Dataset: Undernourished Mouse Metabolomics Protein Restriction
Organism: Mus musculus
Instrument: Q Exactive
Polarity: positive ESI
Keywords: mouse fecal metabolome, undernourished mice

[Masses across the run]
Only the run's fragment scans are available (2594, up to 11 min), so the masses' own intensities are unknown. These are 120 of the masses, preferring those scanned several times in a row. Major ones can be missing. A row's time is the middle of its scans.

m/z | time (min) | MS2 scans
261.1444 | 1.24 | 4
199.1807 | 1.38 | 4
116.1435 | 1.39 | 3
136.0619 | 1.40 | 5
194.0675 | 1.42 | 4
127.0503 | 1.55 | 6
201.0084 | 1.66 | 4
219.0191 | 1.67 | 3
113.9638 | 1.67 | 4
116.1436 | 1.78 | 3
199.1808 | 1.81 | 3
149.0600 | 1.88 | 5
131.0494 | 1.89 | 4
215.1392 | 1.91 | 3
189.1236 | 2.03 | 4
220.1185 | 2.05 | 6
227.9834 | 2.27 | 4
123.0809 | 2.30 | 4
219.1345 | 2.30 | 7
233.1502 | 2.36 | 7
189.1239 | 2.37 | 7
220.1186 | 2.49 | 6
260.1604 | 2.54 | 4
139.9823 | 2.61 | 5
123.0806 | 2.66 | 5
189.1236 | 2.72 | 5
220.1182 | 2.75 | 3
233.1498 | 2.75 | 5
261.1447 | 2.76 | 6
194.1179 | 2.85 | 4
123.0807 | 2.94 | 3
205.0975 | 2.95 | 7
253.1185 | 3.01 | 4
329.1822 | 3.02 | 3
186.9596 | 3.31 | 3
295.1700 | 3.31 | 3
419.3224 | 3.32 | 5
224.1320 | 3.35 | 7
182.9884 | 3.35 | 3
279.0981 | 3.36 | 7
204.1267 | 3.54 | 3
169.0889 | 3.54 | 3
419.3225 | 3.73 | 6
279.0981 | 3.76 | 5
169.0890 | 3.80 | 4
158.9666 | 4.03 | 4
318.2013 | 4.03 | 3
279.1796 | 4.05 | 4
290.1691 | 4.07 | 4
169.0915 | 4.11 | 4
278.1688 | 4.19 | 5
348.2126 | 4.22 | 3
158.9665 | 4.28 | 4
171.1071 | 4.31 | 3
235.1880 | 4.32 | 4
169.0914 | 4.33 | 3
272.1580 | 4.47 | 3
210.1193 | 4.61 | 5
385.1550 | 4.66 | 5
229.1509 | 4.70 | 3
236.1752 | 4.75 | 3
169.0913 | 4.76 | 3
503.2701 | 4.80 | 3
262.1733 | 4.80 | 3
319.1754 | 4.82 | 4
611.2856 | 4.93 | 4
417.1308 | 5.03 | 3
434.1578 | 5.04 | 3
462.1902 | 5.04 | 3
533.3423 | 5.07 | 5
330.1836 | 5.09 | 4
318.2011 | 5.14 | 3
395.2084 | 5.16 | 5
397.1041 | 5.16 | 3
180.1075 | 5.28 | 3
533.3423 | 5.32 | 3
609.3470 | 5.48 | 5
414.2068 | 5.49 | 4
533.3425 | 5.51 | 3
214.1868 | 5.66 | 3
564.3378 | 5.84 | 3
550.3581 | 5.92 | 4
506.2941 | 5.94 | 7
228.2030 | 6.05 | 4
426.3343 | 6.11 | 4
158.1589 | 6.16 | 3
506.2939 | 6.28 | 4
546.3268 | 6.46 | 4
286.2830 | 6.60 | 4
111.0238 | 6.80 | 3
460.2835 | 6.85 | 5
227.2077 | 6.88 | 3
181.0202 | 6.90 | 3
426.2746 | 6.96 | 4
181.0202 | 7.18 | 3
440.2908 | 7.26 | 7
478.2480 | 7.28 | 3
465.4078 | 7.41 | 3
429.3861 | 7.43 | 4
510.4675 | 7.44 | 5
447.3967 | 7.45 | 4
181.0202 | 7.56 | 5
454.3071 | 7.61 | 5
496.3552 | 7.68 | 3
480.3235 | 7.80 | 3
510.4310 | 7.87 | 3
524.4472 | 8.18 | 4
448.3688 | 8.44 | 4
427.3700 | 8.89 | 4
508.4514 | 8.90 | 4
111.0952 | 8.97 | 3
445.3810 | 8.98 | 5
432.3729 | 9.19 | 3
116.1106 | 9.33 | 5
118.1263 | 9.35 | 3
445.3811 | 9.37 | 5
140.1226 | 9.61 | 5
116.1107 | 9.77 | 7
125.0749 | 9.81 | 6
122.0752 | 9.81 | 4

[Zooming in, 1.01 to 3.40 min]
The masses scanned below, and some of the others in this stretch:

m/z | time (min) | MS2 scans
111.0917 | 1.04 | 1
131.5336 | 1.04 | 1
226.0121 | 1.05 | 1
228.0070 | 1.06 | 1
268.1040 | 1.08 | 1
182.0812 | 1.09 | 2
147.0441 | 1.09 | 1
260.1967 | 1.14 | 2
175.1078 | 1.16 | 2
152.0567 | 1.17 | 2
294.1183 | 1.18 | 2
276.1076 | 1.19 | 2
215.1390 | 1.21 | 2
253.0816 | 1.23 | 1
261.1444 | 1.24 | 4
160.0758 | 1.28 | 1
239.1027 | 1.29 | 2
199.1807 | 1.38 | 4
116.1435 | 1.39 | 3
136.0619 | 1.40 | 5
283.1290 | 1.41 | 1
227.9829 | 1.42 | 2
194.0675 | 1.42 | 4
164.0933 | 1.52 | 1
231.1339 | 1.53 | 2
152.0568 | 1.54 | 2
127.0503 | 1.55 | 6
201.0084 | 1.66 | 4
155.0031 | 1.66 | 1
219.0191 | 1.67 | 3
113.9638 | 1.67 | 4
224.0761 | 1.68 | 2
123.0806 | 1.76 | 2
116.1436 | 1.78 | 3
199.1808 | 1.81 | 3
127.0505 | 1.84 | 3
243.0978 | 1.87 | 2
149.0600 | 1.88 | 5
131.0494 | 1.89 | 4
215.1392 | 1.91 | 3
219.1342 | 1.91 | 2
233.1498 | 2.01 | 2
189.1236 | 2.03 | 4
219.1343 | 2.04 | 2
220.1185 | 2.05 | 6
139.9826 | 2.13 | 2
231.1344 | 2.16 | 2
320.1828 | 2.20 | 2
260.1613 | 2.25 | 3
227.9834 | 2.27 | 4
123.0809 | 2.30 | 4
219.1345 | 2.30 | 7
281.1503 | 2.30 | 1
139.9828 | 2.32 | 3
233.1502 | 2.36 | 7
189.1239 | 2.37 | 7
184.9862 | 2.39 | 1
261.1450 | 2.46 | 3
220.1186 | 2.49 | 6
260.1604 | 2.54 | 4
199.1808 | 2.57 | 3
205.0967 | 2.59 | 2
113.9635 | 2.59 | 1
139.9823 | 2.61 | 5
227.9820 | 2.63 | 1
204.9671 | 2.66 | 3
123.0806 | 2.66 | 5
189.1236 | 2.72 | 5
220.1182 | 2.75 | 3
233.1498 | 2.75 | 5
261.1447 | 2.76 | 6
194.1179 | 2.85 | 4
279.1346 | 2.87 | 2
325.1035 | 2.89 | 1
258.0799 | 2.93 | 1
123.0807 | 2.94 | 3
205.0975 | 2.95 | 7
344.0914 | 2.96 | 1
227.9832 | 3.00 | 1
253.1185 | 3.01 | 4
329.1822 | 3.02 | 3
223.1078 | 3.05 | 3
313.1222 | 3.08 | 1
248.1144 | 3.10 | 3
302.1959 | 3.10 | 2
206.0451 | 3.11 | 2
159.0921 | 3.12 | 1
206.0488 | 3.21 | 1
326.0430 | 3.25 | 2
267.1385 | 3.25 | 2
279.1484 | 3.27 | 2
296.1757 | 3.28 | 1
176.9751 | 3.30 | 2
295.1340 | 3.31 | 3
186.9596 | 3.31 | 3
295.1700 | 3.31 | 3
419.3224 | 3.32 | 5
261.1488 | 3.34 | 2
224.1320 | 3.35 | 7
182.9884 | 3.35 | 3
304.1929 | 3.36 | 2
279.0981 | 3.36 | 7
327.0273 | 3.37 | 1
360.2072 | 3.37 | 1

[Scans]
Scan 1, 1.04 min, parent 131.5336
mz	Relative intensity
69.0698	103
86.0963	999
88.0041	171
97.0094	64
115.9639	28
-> No annotation.

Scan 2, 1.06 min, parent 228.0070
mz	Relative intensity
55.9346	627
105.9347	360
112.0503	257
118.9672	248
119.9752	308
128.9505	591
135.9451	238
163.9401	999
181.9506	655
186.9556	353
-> Reads as inorganic or metal-containing ion.

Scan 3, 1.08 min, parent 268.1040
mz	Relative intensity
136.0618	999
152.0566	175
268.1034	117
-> Tentatively Adenosine, Nc1ncnc2c1ncn2C1OC(CO)C(O)C1O (C10H13N5O4, [M+H]+). Likely class: Purine nucleosides.
Structure candidates for C10H13N5O4 [M+H]+, most likely first: Adenosine, Nc1ncnc2c1ncn2C1OC(CO)C(O)C1O (68%); other (32%)
Peak assignments: 268.1034 = C10H14N5O4+ (precursor); 152.0566 = C5H6N5O+; 136.0618 = C5H6N5+

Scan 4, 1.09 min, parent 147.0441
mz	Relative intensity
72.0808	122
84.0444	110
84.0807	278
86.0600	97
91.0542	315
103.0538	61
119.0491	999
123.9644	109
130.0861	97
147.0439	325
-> Neutral losses: CO to 119.0491. Small ions: 103.0538 C8H7+, 91.0542 C7H7+, 86.0600 C4H8NO+, 84.0807 C5H10N+, 84.0444 C4H6NO+, 72.0808 C4H10N+.

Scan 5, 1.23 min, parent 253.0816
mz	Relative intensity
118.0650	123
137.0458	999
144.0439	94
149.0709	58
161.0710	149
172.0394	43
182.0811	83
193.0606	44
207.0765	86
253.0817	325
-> Tentative composition C11H13N2O5+.

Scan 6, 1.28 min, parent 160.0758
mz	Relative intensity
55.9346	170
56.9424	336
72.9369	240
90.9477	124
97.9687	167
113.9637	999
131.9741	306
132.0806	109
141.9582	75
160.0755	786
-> Composition C10H10NO+; not identified further. Possibly formed in the source. Some main peaks are unassigned, so the spectrum may be mixed.

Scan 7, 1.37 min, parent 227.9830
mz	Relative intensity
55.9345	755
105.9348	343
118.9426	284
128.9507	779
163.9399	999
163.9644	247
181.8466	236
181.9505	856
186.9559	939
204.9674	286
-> Reads as inorganic or metal-containing ion.

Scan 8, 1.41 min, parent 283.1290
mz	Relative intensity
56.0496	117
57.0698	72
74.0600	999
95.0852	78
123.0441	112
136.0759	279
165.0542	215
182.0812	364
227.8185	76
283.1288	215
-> Likely Thr-Tyr, CC(O)C(N)C(=O)NC(Cc1ccc(O)cc1)C(=O)O or a close isomer (C13H18N2O5, [M+H]+). Likely class: Carboxylic acids and derivatives.
Peak assignments: 283.1288 = C13H19N2O5+ (precursor); 182.0812 = C9H12NO3+; 165.0542 = C9H9O3+; 136.0759 = C8H10NO+; 123.0441 = C7H7O2+; 95.0852 = C7H11+; 74.0600 = C3H8NO+; 57.0698 = C4H9+; 56.0496 = C3H6N+

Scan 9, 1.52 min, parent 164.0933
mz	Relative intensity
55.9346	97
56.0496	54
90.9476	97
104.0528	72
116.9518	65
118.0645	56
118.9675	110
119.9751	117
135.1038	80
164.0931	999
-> C7H10N5+; most likely C7H9N5 as [M+H]+. No structure assigned.

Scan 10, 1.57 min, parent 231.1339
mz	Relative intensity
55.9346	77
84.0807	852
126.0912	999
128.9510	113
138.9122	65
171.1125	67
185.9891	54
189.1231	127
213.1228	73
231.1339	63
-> [M+H]+ of C10H18N2O4, probably N,N'-Diacetyl-lysine, CC(=O)NCCCCC(NC(C)=O)C(=O)O. Likely class: Carboxylic acids and derivatives.
Structure candidates for C10H18N2O4 [M+H]+, most likely first: N,N'-Diacetyl-lysine, CC(=O)NCCCCC(NC(C)=O)C(=O)O (77%); other (23%)
Peak assignments: 231.1339 = C10H19N2O4+ (precursor); 213.1228 = C10H17N2O3+ loss of H2O; 189.1231 = C8H17N2O3+ loss of C2H2O; 171.1125 = C8H15N2O2+ loss of C2H4O2; 126.0912 = C7H12NO+; 84.0807 = C5H10N+

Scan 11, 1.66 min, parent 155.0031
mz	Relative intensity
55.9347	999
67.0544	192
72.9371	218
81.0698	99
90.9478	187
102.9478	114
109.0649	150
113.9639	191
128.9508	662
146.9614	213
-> Reads as inorganic or metal-containing ion.

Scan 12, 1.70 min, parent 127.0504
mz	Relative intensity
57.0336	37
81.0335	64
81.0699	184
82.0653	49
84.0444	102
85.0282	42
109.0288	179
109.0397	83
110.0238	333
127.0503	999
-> [M+H]+ of C5H6N2O2, probably Thymine, Cc1cnc(O)nc1O. Likely class: Diazines.
Structure candidates for C5H6N2O2 [M+H]+, most likely first: Thymine, Cc1cnc(O)nc1O (86%); other (14%)
Peak assignments: 127.0503 = C5H7N2O2+ (precursor); 110.0238 = C5H4NO2+ loss of NH3; 109.0397 = C5H5N2O+ loss of H2O; 85.0282 = C4H5O2+ loss of CH2N2; 84.0444 = C4H6NO+ loss of HNCO; 57.0336 = C3H5O+ loss of C2H2N2O

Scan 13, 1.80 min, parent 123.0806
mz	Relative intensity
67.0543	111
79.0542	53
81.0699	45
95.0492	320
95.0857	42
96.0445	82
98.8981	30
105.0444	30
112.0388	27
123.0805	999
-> C8H11O+; most likely C8H10O as [M+H]+. No structure assigned.
Structure candidates for C8H10O [M+H]+, most likely first: 4-Ethylphenol, CCc1ccc(O)cc1 (6%); 2-Phenylethanol, OCCc1ccccc1 (3%); 2-Ethylphenol, CCc1ccccc1O (3%); other (88%)
Peak assignments: 123.0805 = C8H11O+ (precursor); 95.0857 = C7H11+ loss of CO; 95.0492 = C6H7O+ loss of C2H4; 81.0699 = C6H9+ loss of C2H2O; 79.0542 = C6H7+ loss of C2H4O; 67.0543 = C5H7+ loss of C3H4O

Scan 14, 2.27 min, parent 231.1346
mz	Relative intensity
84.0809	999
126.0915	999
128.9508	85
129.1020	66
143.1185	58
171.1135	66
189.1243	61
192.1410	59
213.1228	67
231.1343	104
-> [M+H]+ of C10H18N2O4, probably N,N'-Diacetyl-lysine, CC(=O)NCCCCC(NC(C)=O)C(=O)O. Likely class: Carboxylic acids and derivatives.
Structure candidates for C10H18N2O4 [M+H]+, most likely first: N,N'-Diacetyl-lysine, CC(=O)NCCCCC(NC(C)=O)C(=O)O (77%); other (23%)
Peak assignments: 231.1343 = C10H19N2O4+ (precursor); 213.1228 = C10H17N2O3+ loss of H2O; 171.1135 = C8H15N2O2+ loss of C2H4O2; 143.1185 = C7H15N2O+ loss of C3H4O3; 129.1020 = C6H13N2O+; 126.0915 = C7H12NO+; 84.0809 = C5H10N+

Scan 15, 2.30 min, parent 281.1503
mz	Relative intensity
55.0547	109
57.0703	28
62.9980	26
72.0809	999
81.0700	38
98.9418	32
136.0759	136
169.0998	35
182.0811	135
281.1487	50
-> Likely Val-Tyr, CC(C)C(N)C(=O)NC(Cc1ccc(O)cc1)C(=O)O or a close isomer (C14H20N2O4, [M+H]+). Likely class: Carboxylic acids and derivatives.
Peak assignments: 281.1487 = C14H21N2O4+ (precursor); 182.0811 = C9H12NO3+ loss of C5H9NO; 136.0759 = C8H10NO+; 72.0809 = C4H10N+; 55.0547 = C4H7+

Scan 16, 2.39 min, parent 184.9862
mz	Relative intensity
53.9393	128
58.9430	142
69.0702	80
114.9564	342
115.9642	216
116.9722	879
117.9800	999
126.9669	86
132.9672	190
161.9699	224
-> Reads as inorganic or metal-containing ion.

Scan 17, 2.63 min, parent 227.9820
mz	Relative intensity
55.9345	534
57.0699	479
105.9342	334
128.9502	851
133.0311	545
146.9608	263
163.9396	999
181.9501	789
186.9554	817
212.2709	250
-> Reads as inorganic or metal-containing ion.

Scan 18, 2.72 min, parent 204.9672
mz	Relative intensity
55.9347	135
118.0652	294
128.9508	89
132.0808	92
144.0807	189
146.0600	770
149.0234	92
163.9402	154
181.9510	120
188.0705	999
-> Reads as inorganic or metal-containing ion. A better scan would help confirm this.

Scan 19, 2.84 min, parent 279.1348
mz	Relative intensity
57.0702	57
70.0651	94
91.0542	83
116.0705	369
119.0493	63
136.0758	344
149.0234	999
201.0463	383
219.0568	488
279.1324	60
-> C14H19N2O4+; most likely C14H18N2O4 as [M+H]+. No structure assigned.
Structure candidates for C14H18N2O4 [M+H]+, most likely first: tyrosyl-proline, NC(Cc1ccc(O)cc1)C(=O)N1CCCC1C(=O)O (26%); other (74%)
Peak assignments: 279.1324 = C14H19N2O4+ (precursor); 149.0234 = C8H5O3+; 136.0758 = C8H10NO+; 119.0493 = C8H7O+; 116.0705 = C5H10NO2+; 91.0542 = C7H7+; 70.0651 = C4H8N+; 57.0702 = C4H9+

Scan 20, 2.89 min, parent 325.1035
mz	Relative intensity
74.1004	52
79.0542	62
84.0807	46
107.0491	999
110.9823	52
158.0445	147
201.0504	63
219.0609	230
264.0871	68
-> Tentative composition C14H17N2O7+.
Peak assignments: 264.0871 = C13H14NO5+ loss of CH3NO2; 219.0609 = C7H11N2O6+; 201.0504 = C7H9N2O5+; 158.0445 = C6H8NO4+; 107.0491 = C7H7O+; 84.0807 = C5H10N+; 79.0542 = C6H7+

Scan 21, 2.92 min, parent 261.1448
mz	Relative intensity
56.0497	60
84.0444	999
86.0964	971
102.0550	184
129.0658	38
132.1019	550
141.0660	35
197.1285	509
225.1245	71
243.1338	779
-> C11H21N2O5+; most likely C11H20N2O5 as [M+H]+. No structure assigned. Likely class: Carboxylic acids and derivatives.
Structure candidates for C11H20N2O5 [M+H]+, most likely first: glutamylisoleucine, CCC(C)C(NC(=O)C(N)CCC(=O)O)C(=O)O (43%); Glu-Leu, CC(C)CC(NC(=O)C(N)CCC(=O)O)C(=O)O (3%); gamma-Glu-Ile, CCC(C)C(NC(=O)CCC(N)C(=O)O)C(=O)O (3%); other (51%)
Peak assignments: 243.1338 = C11H19N2O4+ loss of H2O; 197.1285 = C10H17N2O2+ loss of CH2O2 + H2O; 132.1019 = C6H14NO2+; 102.0550 = C4H8NO2+; 86.0964 = C5H12N+; 84.0444 = C4H6NO+; 56.0497 = C3H6N+

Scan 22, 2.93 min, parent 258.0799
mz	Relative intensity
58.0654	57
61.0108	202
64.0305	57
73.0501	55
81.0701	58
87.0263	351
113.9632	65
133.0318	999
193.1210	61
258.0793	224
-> Ranked ion formulas (unconfirmed): C11H16NO4S+ 0.80. The first would be C11H15NO4S as [M+H]+. If C11H16NO4S+: fragments: 133.0318 C5H9O2S+, 87.0263 C4H7S+, 81.0701 C6H9+, 61.0108 C2H5S+, 58.0654 C3H8N+.

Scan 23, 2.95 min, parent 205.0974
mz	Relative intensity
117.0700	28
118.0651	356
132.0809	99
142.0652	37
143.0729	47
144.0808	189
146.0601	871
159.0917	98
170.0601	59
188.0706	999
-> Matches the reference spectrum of Tryptophan. Formula C11H12N2O2, ion [M+H]+, structure NC(Cc1c[nH]c2ccccc12)C(=O)O. Belongs to Organoheterocyclic compounds > Indoles and derivatives.
Peak assignments: 188.0706 = C11H10NO2+ loss of NH3; 170.0601 = C11H8NO+ loss of H2O + NH3; 159.0917 = C10H11N2+ tryptophan immonium; 146.0601 = C9H8NO+ loss of C2H5NO; 144.0808 = C10H10N+ loss of CH3NO2; 142.0652 = C10H8N+ loss of CH5NO2; 132.0809 = C9H10N+ (piece *Cc1c[nH]c2ccccc12); 118.0651 = C8H8N+ (piece *c1c[nH]c2ccccc12); 117.0700 = C9H9+ loss of C2H4N2O2

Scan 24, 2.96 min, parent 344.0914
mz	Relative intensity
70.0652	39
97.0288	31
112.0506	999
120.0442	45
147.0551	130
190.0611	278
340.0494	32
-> Ranked ion formulas (unconfirmed): C13H18N3O6S+ 0.80. The first would be C13H17N3O6S as [M+H]+. If C13H18N3O6S+: fragments: 190.0611 C9H8N3O2+, 147.0551 C8H7N2O+, 120.0442 C7H6NO+, 112.0506 C4H6N3O+.

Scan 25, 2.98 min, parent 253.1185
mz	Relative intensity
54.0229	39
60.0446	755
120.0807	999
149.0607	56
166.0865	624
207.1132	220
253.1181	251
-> [M+H]+ of C12H16N2O4: Ser-phe, NC(CO)C(=O)NC(Cc1ccccc1)C(=O)O, or an isomer much like it. Likely class: Carboxylic acids and derivatives.
Peak assignments: 253.1181 = C12H17N2O4+ (precursor); 207.1132 = C11H15N2O2+ loss of CH2O2; 166.0865 = C9H12NO2+ loss of C3H5NO2; 120.0807 = C8H10N+; 60.0446 = C2H6NO+

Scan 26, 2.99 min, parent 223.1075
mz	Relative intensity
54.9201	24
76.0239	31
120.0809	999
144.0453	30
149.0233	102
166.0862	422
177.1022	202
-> [M+H]+ of C11H14N2O3: Glycyl-phenylalanine, NCC(=O)NC(Cc1ccccc1)C(=O)O, or an isomer much like it. Likely class: Carboxylic acids and derivatives.
Peak assignments: 177.1022 = C10H13N2O+ loss of CH2O2; 166.0862 = C9H12NO2+ loss of C2H3NO; 149.0233 = C8H5O3+ loss of C3H10N2; 120.0809 = C8H10N+

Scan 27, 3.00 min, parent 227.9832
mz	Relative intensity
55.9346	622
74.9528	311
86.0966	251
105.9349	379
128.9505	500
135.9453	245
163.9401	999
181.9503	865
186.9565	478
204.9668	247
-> Reads as inorganic or metal-containing ion.

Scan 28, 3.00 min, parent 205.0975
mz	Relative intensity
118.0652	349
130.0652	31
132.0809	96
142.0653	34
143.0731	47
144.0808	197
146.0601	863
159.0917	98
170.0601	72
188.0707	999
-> Neutral formula C11H12N2O2 ([M+H]+); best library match Tryptophan, SMILES c1ccc2c(CC(N)C(=O)O)c[nH]c2c1. No standard was run, so an isomer is possible. Compound class: Indoles and derivatives.
Peak assignments: 188.0707 = C11H10NO2+ loss of NH3; 170.0601 = C11H8NO+ loss of H2O + NH3; 159.0917 = C10H11N2+ tryptophan immonium; 146.0601 = C9H8NO+ loss of C2H5NO; 144.0808 = C10H10N+ loss of CH3NO2; 142.0653 = C10H8N+ loss of CH5NO2; 132.0809 = C9H10N+ (piece *Cc1c[nH]c2ccccc12); 130.0652 = C9H8N+ indolylmethyl (quinolinium); 118.0652 = C8H8N+ (piece *c1c[nH]c2ccccc12)

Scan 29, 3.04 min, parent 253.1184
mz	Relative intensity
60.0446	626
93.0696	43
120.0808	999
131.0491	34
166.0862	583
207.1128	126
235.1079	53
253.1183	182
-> [M+H]+ of C12H16N2O4. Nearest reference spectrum Ser-phe, c1ccc(CC(NC(=O)C(N)CO)C(=O)O)cc1; the fit is partial, so an isomer is as likely. (Organic acids and derivatives > Carboxylic acids and derivatives).
Peak assignments: 253.1183 = C12H17N2O4+ (precursor); 235.1079 = C12H15N2O3+ loss of H2O; 207.1128 = C11H15N2O2+ loss of CH2O2; 166.0862 = C9H12NO2+ loss of C3H5NO2; 131.0491 = C9H7O+; 120.0808 = C8H10N+; 60.0446 = C2H6NO+

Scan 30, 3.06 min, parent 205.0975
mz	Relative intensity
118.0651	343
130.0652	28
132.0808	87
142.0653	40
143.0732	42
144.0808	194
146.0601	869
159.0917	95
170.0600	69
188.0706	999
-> Neutral formula C11H12N2O2 ([M+H]+); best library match Tryptophan, SMILES C(=O)(O)C(N)Cc1c[nH]c2ccccc12. Belongs to Organoheterocyclic compounds / Indoles and derivatives.
Peak assignments: 188.0706 = C11H10NO2+ loss of NH3; 170.0600 = C11H8NO+ loss of H2O + NH3; 159.0917 = C10H11N2+ tryptophan immonium; 146.0601 = C9H8NO+ loss of C2H5NO; 144.0808 = C10H10N+ loss of CH3NO2; 142.0653 = C10H8N+ loss of CH5NO2; 132.0808 = C9H10N+ (piece *Cc1c[nH]c2ccccc12); 130.0652 = C9H8N+ indolylmethyl (quinolinium); 118.0651 = C8H8N+ (piece *c1c[nH]c2ccccc12)

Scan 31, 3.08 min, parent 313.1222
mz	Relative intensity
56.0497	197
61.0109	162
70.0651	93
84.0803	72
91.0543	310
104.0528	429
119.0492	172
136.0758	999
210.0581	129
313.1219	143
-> Tentatively Tyr-Met, CSCCC(NC(=O)C(N)Cc1ccc(O)cc1)C(=O)O or a related isomer (C14H20N2O4S, [M+H]+). Likely class: Carboxylic acids and derivatives.
Peak assignments: 313.1219 = C14H21N2O4S+ (precursor); 210.0581 = C10H12NO2S+; 136.0758 = C8H10NO+; 119.0492 = C8H7O+; 104.0528 = C4H10NS+; 91.0543 = C7H7+; 84.0803 = C5H10N+; 70.0651 = C4H8N+; 61.0109 = C2H5S+; 56.0497 = C3H6N+

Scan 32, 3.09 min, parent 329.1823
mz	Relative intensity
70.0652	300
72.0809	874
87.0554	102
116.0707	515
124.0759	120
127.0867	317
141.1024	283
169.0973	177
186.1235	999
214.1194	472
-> Tentatively Asn-Val-Pro, CC(C)C(NC(=O)C(N)CC(N)=O)C(=O)N1CCCC1C(=O)O or a related isomer (C14H24N4O5, [M+H]+). Likely class: Carboxylic acids and derivatives.
Peak assignments: 214.1194 = C9H16N3O3+; 186.1235 = C8H16N3O2+; 169.0973 = C8H13N2O2+; 141.1024 = C7H13N2O+; 127.0867 = C6H11N2O+; 124.0759 = C7H10NO+; 116.0707 = C5H10NO2+; 87.0554 = C3H7N2O+; 72.0809 = C4H10N+; 70.0652 = C4H8N+

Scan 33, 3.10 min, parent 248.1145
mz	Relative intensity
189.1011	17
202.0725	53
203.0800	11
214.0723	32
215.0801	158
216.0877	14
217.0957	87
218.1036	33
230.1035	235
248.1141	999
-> C11H14N5O2+; most likely C11H13N5O2 as [M+H]+. No structure assigned.
Structure candidates for C11H13N5O2 [M+H]+, most likely first: CC(CO)c1cn2c3nc[nH]c3c(=O)n(C)c2n1 (in silico) (17%); other (83%)
Peak assignments: 248.1141 = C11H14N5O2+ (precursor); 230.1035 = C11H12N5O+ loss of H2O; 218.1036 = C10H12N5O+ loss of CH2O; 217.0957 = C10H11N5O+•; 216.0877 = C10H10N5O+ loss of CH4O; 215.0801 = C10H9N5O+•; 214.0723 = C10H8N5O+; 202.0725 = C9H8N5O+ loss of C2H6O

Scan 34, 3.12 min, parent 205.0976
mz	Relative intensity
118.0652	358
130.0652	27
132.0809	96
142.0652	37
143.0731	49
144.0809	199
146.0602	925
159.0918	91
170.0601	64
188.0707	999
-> Putatively Tryptophan (C11H12N2O2, [M+H]+): NC(Cc1c[nH]c2ccccc12)C(=O)O Stereochemistry is not determined. (Indoles and derivatives).
Peak assignments: 188.0707 = C11H10NO2+ loss of NH3; 170.0601 = C11H8NO+ loss of H2O + NH3; 159.0918 = C10H11N2+ tryptophan immonium; 146.0602 = C9H8NO+ loss of C2H5NO; 144.0809 = C10H10N+ loss of CH3NO2; 142.0652 = C10H8N+ loss of CH5NO2; 132.0809 = C9H10N+ (piece *Cc1c[nH]c2ccccc12); 130.0652 = C9H8N+ indolylmethyl (quinolinium); 118.0652 = C8H8N+ (piece *c1c[nH]c2ccccc12)

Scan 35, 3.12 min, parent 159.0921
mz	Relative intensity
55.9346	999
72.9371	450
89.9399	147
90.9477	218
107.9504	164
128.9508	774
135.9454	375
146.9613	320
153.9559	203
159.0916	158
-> Reads as inorganic or metal-containing ion.

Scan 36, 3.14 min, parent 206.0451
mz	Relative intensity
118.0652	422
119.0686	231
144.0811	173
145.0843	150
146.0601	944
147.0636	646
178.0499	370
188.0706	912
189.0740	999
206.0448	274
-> Tentative composition C10H8NO4+. Some main peaks are unassigned, so the spectrum may be mixed.

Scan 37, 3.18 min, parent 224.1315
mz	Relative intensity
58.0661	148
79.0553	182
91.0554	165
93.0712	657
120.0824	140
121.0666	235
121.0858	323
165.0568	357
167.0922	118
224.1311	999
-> Neutral losses: C3H9N to 165.0568. Small ions: 121.0858 C5H13O3+.

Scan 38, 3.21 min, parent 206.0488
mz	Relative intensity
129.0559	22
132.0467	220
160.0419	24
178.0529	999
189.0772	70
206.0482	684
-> Neutral losses: CO to 178.0529. Ranked ion formulas (unconfirmed): C7H12NO4S+ 0.57. The first would be C7H11NO4S as [M+H]+.

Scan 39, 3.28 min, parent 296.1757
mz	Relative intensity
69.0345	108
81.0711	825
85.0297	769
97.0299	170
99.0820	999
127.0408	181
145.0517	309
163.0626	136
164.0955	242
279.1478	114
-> Neutral losses: NH3 to 279.1478.

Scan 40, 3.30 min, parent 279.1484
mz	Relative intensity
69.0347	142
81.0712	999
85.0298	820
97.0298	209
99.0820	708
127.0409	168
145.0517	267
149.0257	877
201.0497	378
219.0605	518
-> Tentative composition C10H23N4O3S+. Another ion of the same compound would help confirm this.

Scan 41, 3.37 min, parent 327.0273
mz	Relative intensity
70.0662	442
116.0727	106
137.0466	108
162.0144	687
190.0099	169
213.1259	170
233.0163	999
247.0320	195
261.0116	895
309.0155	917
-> Neutral losses: H2O to 309.0155. Ranked ion formulas (unconfirmed): C13H12FN2O3S2+ 0.54. The first would be C13H11FN2O3S2 as [M+H]+. If C13H12FN2O3S2+: assigned ions: 309.0155 C13H10FN2O2S2+, 261.0116 C12H6FN2O2S+.

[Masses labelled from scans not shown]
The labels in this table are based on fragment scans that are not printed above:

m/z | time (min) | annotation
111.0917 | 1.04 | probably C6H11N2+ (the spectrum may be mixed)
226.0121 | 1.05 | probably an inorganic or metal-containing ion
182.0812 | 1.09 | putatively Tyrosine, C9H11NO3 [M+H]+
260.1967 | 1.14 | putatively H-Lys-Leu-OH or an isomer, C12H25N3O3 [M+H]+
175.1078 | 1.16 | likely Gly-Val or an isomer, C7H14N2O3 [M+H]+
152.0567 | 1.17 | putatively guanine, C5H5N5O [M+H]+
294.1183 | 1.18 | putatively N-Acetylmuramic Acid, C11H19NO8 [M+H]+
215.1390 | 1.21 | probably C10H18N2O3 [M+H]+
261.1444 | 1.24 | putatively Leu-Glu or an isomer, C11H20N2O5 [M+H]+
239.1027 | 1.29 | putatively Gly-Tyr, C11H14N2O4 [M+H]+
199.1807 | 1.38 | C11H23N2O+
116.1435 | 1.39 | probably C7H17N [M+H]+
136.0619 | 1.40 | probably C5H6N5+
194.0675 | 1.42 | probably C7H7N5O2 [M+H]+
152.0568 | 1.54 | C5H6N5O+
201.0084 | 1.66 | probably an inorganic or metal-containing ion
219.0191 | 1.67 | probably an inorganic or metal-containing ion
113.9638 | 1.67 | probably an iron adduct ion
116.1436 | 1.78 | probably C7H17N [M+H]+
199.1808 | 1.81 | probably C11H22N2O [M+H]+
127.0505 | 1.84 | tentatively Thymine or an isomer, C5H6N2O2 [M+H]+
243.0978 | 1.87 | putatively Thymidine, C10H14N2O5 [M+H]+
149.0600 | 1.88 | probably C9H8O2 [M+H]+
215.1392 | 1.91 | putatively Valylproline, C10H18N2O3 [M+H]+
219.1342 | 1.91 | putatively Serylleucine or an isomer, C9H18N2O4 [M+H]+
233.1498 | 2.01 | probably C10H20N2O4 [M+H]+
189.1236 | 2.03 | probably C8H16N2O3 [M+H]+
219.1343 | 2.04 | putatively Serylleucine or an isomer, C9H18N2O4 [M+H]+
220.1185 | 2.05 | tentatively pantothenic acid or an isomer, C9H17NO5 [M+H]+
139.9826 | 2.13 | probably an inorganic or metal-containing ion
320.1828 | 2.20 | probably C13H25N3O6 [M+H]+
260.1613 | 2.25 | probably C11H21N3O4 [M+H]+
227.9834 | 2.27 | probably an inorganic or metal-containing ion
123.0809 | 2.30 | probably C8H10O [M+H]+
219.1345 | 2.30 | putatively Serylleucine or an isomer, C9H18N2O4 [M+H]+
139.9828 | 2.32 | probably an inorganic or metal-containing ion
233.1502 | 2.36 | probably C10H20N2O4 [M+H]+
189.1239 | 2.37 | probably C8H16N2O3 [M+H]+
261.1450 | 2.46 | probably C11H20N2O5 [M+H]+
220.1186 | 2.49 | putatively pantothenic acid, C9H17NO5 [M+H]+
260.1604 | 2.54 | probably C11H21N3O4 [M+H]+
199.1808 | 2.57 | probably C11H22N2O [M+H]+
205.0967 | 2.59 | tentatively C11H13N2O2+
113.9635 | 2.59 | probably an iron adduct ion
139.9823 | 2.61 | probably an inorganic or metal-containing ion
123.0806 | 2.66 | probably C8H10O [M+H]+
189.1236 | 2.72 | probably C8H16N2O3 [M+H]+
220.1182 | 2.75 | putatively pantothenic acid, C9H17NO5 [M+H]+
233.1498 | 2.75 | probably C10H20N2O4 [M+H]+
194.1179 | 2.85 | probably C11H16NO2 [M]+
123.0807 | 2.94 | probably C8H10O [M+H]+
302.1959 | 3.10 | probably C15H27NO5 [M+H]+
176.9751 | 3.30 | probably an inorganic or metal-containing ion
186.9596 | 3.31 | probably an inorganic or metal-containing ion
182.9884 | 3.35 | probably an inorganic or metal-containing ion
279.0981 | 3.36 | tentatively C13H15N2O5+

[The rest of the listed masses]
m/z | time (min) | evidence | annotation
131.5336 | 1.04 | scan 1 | unknown
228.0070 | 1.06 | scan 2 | probably an inorganic or metal-containing ion
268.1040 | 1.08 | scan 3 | tentatively Adenosine, C10H13N5O4 [M+H]+
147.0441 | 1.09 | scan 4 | unknown
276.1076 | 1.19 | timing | probably [M+H-H2O]+ of the molecule that gives 294.1183 (putatively N-Acetylmuramic Acid)
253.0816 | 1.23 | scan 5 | tentatively C11H13N2O5+
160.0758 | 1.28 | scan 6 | probably C10H10NO+ (the spectrum may be mixed)
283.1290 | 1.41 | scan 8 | likely Thr-Tyr or an isomer, C13H18N2O5 [M+H]+
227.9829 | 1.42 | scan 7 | probably an inorganic or metal-containing ion
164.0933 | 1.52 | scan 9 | probably C7H9N5 [M+H]+
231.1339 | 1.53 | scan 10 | likely N,N'-Diacetyl-lysine, C10H18N2O4 [M+H]+
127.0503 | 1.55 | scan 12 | likely Thymine, C5H6N2O2 [M+H]+
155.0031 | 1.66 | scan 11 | probably an inorganic or metal-containing ion
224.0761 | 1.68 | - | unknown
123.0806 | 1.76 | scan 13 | probably C8H10O [M+H]+
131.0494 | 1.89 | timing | probably [M+H-H2O]+ of the molecule that gives 149.0600 (C9H8O2)
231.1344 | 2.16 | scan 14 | likely N,N'-Diacetyl-lysine, C10H18N2O4 [M+H]+
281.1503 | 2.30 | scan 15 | likely Val-Tyr or an isomer, C14H20N2O4 [M+H]+
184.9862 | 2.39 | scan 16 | probably an inorganic or metal-containing ion
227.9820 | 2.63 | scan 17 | probably an inorganic or metal-containing ion
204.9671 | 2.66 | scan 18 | probably an inorganic or metal-containing ion
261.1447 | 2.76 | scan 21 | probably C11H20N2O5 [M+H]+
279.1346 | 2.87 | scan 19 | probably C14H18N2O4 [M+H]+
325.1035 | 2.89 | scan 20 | tentatively C14H17N2O7+
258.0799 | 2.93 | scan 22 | unknown
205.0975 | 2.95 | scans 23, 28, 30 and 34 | putatively Tryptophan, C11H12N2O2 [M+H]+
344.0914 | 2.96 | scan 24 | unknown
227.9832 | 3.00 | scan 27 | probably an inorganic or metal-containing ion
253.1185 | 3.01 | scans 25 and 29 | Ser-phe or an isomer, C12H16N2O4 [M+H]+
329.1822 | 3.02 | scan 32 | tentatively Asn-Val-Pro or an isomer, C14H24N4O5 [M+H]+
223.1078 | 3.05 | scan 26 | Glycyl-phenylalanine or an isomer, C11H14N2O3 [M+H]+
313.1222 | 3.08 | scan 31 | tentatively Tyr-Met or an isomer, C14H20N2O4S [M+H]+
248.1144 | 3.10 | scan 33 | probably C11H13N5O2 [M+H]+
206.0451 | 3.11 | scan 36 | tentatively C10H8NO4+ (the spectrum may be mixed)
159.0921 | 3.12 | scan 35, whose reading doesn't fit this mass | unknown
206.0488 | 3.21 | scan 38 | unknown
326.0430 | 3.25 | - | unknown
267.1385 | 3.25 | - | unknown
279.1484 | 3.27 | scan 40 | tentatively C10H23N4O3S+
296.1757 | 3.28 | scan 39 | unknown
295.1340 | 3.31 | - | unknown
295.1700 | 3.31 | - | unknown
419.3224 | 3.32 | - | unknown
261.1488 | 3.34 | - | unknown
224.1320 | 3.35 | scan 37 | unknown
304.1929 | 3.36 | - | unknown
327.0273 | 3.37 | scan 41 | unknown
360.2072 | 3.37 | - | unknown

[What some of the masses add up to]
- At 1.18 min, 2 masses probably come from one molecule, putatively N-Acetylmuramic Acid (C11H19NO8): 294.1183 [M+H]+ and 276.1076 [M+H-H2O]+.
- At 1.88 min, 2 masses probably come from one molecule, C9H8O2: 149.0600 [M+H]+ and 131.0494 [M+H-H2O]+.